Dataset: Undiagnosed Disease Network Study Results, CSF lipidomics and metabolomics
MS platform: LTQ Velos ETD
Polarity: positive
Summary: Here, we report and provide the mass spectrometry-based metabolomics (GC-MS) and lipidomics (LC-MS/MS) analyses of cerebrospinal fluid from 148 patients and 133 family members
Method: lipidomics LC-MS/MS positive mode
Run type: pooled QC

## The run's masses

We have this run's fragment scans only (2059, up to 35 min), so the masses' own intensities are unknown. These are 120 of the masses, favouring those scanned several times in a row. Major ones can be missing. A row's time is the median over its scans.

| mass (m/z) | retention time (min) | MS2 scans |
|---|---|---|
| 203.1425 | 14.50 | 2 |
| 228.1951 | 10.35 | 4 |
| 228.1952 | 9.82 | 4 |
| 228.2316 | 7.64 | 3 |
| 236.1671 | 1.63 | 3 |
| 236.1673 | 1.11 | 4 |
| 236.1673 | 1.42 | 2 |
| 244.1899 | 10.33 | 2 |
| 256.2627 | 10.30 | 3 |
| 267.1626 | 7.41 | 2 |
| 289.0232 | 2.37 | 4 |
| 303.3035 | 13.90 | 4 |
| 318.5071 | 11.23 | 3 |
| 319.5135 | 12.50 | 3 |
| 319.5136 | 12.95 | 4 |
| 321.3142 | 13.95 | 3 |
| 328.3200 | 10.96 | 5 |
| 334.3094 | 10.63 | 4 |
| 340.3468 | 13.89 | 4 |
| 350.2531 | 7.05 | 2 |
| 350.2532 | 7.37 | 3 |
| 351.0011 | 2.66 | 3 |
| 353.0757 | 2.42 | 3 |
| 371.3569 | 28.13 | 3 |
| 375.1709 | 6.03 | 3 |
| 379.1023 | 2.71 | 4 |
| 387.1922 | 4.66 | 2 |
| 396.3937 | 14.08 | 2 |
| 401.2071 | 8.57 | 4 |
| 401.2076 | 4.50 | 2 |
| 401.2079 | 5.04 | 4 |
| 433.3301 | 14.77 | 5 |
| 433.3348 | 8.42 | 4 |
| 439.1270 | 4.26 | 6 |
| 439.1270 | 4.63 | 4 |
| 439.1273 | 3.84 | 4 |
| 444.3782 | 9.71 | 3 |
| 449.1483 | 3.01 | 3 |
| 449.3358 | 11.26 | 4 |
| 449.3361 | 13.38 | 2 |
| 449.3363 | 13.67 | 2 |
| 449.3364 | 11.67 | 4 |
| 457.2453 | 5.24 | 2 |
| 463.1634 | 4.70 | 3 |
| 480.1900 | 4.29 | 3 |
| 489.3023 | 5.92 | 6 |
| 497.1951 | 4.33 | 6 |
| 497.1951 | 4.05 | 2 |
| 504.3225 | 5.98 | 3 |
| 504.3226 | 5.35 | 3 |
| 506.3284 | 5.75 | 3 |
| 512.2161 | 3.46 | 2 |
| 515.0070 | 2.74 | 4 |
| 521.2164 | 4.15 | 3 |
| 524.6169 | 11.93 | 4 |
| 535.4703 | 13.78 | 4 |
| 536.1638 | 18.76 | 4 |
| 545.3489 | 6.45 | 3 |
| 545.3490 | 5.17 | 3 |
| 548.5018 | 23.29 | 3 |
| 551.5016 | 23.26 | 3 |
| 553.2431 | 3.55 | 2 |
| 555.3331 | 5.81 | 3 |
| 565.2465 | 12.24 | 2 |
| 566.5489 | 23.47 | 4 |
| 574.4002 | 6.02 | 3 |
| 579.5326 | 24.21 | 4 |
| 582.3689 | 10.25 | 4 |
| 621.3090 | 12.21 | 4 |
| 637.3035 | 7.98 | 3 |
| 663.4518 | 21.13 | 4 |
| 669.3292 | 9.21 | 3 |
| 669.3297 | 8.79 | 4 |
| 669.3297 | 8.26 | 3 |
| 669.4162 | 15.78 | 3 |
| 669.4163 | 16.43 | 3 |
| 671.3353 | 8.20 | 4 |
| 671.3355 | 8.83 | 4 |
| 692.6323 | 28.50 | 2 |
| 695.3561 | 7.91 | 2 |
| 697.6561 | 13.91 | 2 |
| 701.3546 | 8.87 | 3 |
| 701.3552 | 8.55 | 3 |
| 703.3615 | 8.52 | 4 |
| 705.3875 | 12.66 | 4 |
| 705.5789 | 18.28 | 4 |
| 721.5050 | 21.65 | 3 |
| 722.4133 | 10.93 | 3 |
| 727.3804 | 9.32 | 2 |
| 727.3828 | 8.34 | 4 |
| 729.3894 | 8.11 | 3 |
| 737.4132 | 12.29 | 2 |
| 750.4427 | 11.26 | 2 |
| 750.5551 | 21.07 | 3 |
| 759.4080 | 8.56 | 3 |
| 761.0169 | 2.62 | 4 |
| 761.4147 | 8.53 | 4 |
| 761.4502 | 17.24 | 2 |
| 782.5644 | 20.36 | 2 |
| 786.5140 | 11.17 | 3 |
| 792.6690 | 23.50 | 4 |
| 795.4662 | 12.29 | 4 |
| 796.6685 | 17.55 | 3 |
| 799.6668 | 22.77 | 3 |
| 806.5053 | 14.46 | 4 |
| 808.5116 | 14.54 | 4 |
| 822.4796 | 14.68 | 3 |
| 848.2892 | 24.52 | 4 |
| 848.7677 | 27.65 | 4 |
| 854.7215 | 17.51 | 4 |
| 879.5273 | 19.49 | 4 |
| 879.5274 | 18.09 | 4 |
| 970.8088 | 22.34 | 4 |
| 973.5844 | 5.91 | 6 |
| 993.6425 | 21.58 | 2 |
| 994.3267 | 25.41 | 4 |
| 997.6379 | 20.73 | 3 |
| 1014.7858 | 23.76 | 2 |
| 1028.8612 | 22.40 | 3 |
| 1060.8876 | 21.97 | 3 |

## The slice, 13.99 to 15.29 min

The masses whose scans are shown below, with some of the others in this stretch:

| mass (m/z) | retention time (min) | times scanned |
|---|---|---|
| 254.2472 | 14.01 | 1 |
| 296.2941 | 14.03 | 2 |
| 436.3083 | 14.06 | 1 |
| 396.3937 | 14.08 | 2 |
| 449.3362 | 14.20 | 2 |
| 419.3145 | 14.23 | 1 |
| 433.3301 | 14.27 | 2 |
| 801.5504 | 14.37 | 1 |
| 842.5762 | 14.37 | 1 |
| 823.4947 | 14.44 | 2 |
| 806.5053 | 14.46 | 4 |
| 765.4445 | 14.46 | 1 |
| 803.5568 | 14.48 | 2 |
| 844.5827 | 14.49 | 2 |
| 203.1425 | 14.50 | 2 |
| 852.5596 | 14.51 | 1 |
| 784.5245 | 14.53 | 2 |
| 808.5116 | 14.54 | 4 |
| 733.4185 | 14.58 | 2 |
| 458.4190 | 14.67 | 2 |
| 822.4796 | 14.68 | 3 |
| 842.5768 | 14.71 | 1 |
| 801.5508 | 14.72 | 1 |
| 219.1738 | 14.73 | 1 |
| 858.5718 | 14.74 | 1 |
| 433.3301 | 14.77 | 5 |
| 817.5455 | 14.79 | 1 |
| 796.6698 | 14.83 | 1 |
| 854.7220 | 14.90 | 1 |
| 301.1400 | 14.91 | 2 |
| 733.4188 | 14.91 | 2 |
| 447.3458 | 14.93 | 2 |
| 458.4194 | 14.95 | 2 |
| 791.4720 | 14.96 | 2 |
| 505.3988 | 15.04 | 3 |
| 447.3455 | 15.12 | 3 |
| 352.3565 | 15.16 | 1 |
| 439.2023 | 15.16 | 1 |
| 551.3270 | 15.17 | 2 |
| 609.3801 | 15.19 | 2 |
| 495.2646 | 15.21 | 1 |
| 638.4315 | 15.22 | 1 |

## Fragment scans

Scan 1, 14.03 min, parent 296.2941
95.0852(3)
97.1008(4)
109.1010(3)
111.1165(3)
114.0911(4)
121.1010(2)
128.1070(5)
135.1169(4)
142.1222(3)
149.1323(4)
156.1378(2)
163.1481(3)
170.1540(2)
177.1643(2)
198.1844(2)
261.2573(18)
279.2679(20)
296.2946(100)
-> Composition C19H38NO+; not identified further. (p = 1.00)

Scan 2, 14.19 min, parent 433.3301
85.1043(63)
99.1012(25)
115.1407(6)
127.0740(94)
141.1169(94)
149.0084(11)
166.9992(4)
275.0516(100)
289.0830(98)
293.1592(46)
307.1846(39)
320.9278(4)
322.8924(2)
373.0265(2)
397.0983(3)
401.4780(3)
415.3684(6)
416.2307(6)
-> Best ion formula, uncertain: C27H45O4+. This scan alone may not settle the call. Some main peaks are unassigned, so the spectrum may be mixed.

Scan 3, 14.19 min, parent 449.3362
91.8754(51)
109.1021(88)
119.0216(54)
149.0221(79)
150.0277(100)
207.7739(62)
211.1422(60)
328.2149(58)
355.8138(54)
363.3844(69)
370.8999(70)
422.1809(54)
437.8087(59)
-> Best ion formula, uncertain: C26H45N2O4+. This scan alone may not settle the call.

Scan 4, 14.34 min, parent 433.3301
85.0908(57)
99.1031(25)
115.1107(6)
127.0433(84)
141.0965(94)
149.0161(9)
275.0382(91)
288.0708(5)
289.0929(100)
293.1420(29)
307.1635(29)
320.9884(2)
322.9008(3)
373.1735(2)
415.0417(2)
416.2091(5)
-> Best ion formula, uncertain: C27H45O4+. This scan alone may not settle the call. Some main peaks are unassigned, so the spectrum may be mixed.

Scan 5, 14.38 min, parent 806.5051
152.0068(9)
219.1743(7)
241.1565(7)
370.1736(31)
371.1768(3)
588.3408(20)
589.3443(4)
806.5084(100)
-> [M+Na]+ of C48H69N3O6; a weak lead is CC(C)Cc1cc(Cn2c(=O)n(Cc3cc(CC(C)C)c(O)c(C(C)(C)C)c3)c(=O)n(Cc3cc(CC(C)C)c(O)c(C(C)(C)C)c3)c2=O)cc(C(C)(C)C)c1O or something close to it. (p = 0.51) Likely class: Benzene and substituted derivatives.

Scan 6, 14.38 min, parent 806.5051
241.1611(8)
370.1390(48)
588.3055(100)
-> Likely formula C48H69N3O6 ([M+Na]+, ion C48H69N3NaO6+). This scan alone may not settle the call. (p = 0.75)

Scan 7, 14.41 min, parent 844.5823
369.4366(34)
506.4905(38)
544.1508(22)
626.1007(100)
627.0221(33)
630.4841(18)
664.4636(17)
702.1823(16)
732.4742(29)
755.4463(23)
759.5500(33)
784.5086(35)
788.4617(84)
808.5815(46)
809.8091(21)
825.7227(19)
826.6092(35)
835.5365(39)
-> Best ion formula, uncertain: C49H83NO8P+. Some main peaks are unassigned, so the spectrum may be mixed.

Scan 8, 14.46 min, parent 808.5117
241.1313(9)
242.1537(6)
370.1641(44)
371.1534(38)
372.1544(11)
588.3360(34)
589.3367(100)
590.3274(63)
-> Best ion formula, uncertain: C48H69N3NaO6+. What was isolated is the M+2 isotope of that ion. (p = 0.70)

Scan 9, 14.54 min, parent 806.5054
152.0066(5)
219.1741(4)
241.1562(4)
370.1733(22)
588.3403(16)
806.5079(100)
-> [M+Na]+ of C48H69N3O6; a weak lead is CC(C)Cc1cc(Cn2c(=O)n(Cc3cc(CC(C)C)c(O)c(C(C)(C)C)c3)c(=O)n(Cc3cc(CC(C)C)c(O)c(C(C)(C)C)c3)c2=O)cc(C(C)(C)C)c1O or something close to it. (p = 0.51) Likely class: Benzene and substituted derivatives.

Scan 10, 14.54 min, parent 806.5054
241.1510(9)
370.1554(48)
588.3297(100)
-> Likely formula C48H69N3O6 ([M+Na]+, ion C48H69N3NaO6+). (p = 0.75) Likely class: Benzene and substituted derivatives. This scan alone may not settle the call.

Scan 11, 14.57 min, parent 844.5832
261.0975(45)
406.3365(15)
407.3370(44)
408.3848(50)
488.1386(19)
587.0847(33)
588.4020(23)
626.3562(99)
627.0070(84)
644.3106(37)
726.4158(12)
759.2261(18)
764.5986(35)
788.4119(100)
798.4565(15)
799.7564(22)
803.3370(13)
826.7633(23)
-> Best ion formula, uncertain: C49H83NO8P+. This scan alone may not settle the call.

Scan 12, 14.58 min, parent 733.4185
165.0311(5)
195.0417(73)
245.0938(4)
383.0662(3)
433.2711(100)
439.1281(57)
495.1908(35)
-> Ranked ion formulas (unconfirmed): C37H67O10P2+ 0.36; C42H63NaO7P+ 0.09.

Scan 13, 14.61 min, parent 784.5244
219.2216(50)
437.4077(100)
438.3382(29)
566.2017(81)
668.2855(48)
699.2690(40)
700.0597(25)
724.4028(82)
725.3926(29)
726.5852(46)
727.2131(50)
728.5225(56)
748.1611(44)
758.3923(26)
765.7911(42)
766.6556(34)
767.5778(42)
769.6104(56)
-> This mass peaks at the same time as that of scan 5, and together they fit one molecule, C48H69N3O6, as [M+Na]+ there and [M+H]+ here. The ion is then C48H70N3O6+.

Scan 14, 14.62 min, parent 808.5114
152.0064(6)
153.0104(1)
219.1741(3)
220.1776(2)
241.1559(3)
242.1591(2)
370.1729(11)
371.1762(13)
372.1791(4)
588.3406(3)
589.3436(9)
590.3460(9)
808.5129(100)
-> Best ion formula, uncertain: C48H69N3NaO6+. What was isolated is the M+2 isotope of that ion. (p = 0.66)

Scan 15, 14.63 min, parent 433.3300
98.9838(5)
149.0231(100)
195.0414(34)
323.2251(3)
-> Best ion formula, uncertain: C27H45O4+. (p = 0.63) Likely class: Benzene and substituted derivatives.

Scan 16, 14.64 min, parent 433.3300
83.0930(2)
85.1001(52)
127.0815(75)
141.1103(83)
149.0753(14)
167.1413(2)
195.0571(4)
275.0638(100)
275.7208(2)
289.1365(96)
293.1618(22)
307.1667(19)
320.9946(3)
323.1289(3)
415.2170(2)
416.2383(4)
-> Best ion formula, uncertain: C27H45O4+. This scan alone may not settle the call. Some main peaks are unassigned, so the spectrum may be mixed.

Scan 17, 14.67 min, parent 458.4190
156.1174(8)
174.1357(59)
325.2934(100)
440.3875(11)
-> Best ion formula, uncertain: C27H56NO4+. This scan alone may not settle the call. Some main peaks are unassigned, so the spectrum may be mixed.

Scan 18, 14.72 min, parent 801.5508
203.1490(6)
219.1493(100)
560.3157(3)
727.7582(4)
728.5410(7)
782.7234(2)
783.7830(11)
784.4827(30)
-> Likely formula C48H69N3O6 ([M+NH4]+, ion C48H73N4O6+). Another ion of the same compound would help confirm this. (p = 0.74)

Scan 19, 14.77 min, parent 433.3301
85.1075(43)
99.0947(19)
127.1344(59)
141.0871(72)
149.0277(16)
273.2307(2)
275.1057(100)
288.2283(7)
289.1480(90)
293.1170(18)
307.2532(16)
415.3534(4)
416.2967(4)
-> Best ion formula, uncertain: C27H45O4+. This scan alone may not settle the call. Some main peaks are unassigned, so the spectrum may be mixed.

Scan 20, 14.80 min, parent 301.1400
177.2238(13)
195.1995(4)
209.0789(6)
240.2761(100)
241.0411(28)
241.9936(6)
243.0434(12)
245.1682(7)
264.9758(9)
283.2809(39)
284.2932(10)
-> Composition C16H22NaO4+; not identified further. Another ion of the same compound would help confirm this.

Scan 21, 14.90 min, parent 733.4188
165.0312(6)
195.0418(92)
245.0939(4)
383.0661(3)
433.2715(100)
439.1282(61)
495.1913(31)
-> Ranked ion formulas (unconfirmed): C37H67O10P2+ 0.21.

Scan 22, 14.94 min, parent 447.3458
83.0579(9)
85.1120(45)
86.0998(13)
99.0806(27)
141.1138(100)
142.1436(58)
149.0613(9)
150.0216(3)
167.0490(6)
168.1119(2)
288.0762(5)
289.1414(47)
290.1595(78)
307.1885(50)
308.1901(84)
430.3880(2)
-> Best ion formula, uncertain: C28H47O4+. This scan alone may not settle the call. Some main peaks are unassigned, so the spectrum may be mixed.

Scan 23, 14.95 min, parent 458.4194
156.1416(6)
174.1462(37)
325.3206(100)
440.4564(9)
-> Best ion formula, uncertain: C27H56NO4+. This scan alone may not settle the call.

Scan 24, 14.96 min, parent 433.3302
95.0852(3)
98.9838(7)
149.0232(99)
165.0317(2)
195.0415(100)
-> Best ion formula, uncertain: C27H45O4+.

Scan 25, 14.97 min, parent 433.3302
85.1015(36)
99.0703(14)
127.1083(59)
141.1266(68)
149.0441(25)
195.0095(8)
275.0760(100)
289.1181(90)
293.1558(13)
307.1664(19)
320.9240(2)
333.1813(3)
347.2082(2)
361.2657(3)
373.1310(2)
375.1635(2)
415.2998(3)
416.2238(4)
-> Best ion formula, uncertain: C27H45O4+. This scan alone may not settle the call. Some main peaks are unassigned, so the spectrum may be mixed.

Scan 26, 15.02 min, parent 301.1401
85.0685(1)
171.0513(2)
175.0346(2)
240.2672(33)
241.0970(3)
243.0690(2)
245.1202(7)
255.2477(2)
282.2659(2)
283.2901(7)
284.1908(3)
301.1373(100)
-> Best ion formula, uncertain: C16H22NaO4+. This scan alone may not settle the call.

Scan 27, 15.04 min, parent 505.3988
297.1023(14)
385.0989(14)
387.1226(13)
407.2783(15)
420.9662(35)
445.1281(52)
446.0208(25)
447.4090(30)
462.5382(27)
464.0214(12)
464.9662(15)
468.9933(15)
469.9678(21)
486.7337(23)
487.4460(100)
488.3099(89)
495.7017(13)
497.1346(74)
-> Best ion formula, uncertain: C30H53N2O4+. This scan alone may not settle the call. Some main peaks are unassigned, so the spectrum may be mixed.

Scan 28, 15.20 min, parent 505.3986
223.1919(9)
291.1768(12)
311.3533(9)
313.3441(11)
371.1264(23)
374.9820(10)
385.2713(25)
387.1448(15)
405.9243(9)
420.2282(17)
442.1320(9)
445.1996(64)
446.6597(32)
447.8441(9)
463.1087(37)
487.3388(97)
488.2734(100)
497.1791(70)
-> Best ion formula, uncertain: C30H53N2O4+. This scan alone may not settle the call. Some main peaks are unassigned, so the spectrum may be mixed.

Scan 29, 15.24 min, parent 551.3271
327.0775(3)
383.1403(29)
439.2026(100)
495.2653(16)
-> [M+H]+ of C34H47O4P; best candidate, uncertain: bis(2,4-ditert-butylphenyl) phenyl phosphate, CC(C)(C)c1ccc(OP(=O)(Oc2ccccc2)Oc2ccc(C(C)(C)C)cc2C(C)(C)C)c(C(C)(C)C)c1. (p = 0.55).
Ranked candidates for C34H47O4P [M+H]+: bis(2,4-ditert-butylphenyl) phenyl phosphate, CC(C)(C)c1ccc(OP(=O)(Oc2ccccc2)Oc2ccc(C(C)(C)C)cc2C(C)(C)C)c(C(C)(C)C)c1: 0.55; something else: 0.45

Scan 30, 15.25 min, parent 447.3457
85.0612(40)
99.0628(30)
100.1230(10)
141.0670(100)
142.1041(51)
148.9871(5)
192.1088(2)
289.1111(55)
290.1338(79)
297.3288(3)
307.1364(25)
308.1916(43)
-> Best ion formula, uncertain: C28H47O4+. This scan alone may not settle the call. Some main peaks are unassigned, so the spectrum may be mixed.

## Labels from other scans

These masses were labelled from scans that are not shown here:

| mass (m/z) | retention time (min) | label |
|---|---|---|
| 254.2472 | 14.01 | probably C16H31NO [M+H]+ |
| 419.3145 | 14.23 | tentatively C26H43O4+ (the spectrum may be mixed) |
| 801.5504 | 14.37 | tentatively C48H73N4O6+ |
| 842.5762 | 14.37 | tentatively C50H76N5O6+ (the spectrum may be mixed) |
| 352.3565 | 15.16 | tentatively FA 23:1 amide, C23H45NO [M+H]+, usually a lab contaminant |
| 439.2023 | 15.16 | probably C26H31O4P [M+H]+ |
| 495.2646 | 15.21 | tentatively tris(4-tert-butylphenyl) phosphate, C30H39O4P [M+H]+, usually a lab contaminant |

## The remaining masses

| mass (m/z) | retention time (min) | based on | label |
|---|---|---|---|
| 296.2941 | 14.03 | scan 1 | C19H38NO+ |
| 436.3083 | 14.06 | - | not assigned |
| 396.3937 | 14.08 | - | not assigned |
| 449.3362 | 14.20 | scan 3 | tentatively C26H45N2O4+ |
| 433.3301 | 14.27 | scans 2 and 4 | tentatively C27H45O4+ (the spectrum may be mixed) |
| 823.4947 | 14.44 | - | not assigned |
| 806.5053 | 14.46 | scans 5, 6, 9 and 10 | tentatively CC(C)Cc1cc(Cn2c(=O)n(Cc3cc(CC(C)C)c(O)c(C(C)(C)C)c3)c(=O)n(Cc3cc(CC(C)C)c(O)c(C(C)(C)C)c3)c2=O)cc(C(C)(C)C)c1O or an isomer, C48H69N3O6 [M+Na]+, usually a lab contaminant |
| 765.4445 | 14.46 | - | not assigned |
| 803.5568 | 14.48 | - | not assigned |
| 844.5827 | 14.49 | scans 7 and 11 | tentatively C49H83NO8P+ (the spectrum may be mixed) |
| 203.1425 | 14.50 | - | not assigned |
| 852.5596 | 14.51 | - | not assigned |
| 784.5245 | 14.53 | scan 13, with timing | probably [M+H]+ of the molecule that gives 806.5053 (C48H69N3O6), usually a lab contaminant |
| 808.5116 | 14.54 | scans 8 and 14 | perhaps an isotope peak of C48H69N3NaO6+ |
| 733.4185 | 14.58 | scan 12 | not assigned |
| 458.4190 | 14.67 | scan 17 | tentatively C27H56NO4+ (the spectrum may be mixed) |
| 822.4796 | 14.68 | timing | probably [M+K]+ of the molecule that gives 801.5508 (C48H69N3O6) |
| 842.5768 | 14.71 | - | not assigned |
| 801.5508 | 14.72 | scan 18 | probably C48H69N3O6 [M+NH4]+ |
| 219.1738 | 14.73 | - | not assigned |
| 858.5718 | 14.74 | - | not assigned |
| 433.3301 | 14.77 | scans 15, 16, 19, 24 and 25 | tentatively C27H45O4+ |
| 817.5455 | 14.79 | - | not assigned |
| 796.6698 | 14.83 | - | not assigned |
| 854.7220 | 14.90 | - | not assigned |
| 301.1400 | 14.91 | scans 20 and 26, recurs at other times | probably C16H22NaO4+ (perhaps background, or a peak's tail) |
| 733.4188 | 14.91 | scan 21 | not assigned |
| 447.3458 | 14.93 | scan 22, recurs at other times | tentatively C28H47O4+ (the spectrum may be mixed) (perhaps background, or a peak's tail) |
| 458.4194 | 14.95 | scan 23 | tentatively C27H56NO4+ |
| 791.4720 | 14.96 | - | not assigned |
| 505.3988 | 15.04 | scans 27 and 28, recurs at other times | tentatively C30H53N2O4+ (the spectrum may be mixed) (perhaps background, or a peak's tail) |
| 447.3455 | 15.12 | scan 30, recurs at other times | tentatively C28H47O4+ (the spectrum may be mixed) (perhaps background, or a peak's tail) |
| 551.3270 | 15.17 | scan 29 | tentatively bis(2,4-ditert-butylphenyl) phenyl phosphate, C34H47O4P [M+H]+, usually a lab contaminant |
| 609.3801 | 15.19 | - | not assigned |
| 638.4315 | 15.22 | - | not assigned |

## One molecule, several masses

- At 14.46 min, 2 masses probably come from one molecule, tentatively CC(C)Cc1cc(Cn2c(=O)n(Cc3cc(CC(C)C)c(O)c(C(C)(C)C)c3)c(=O)n(Cc3cc(CC(C)C)c(O)c(C(C)(C)C)c3)c2=O)cc(C(C)(C)C)c1O or an isomer (C48H69N3O6), usually a lab contaminant: 806.5053 [M+Na]+ and 784.5245 [M+H]+.
- At 14.72 min, 2 masses probably come from one molecule, C48H69N3O6: 801.5508 [M+NH4]+ and 822.4796 [M+K]+.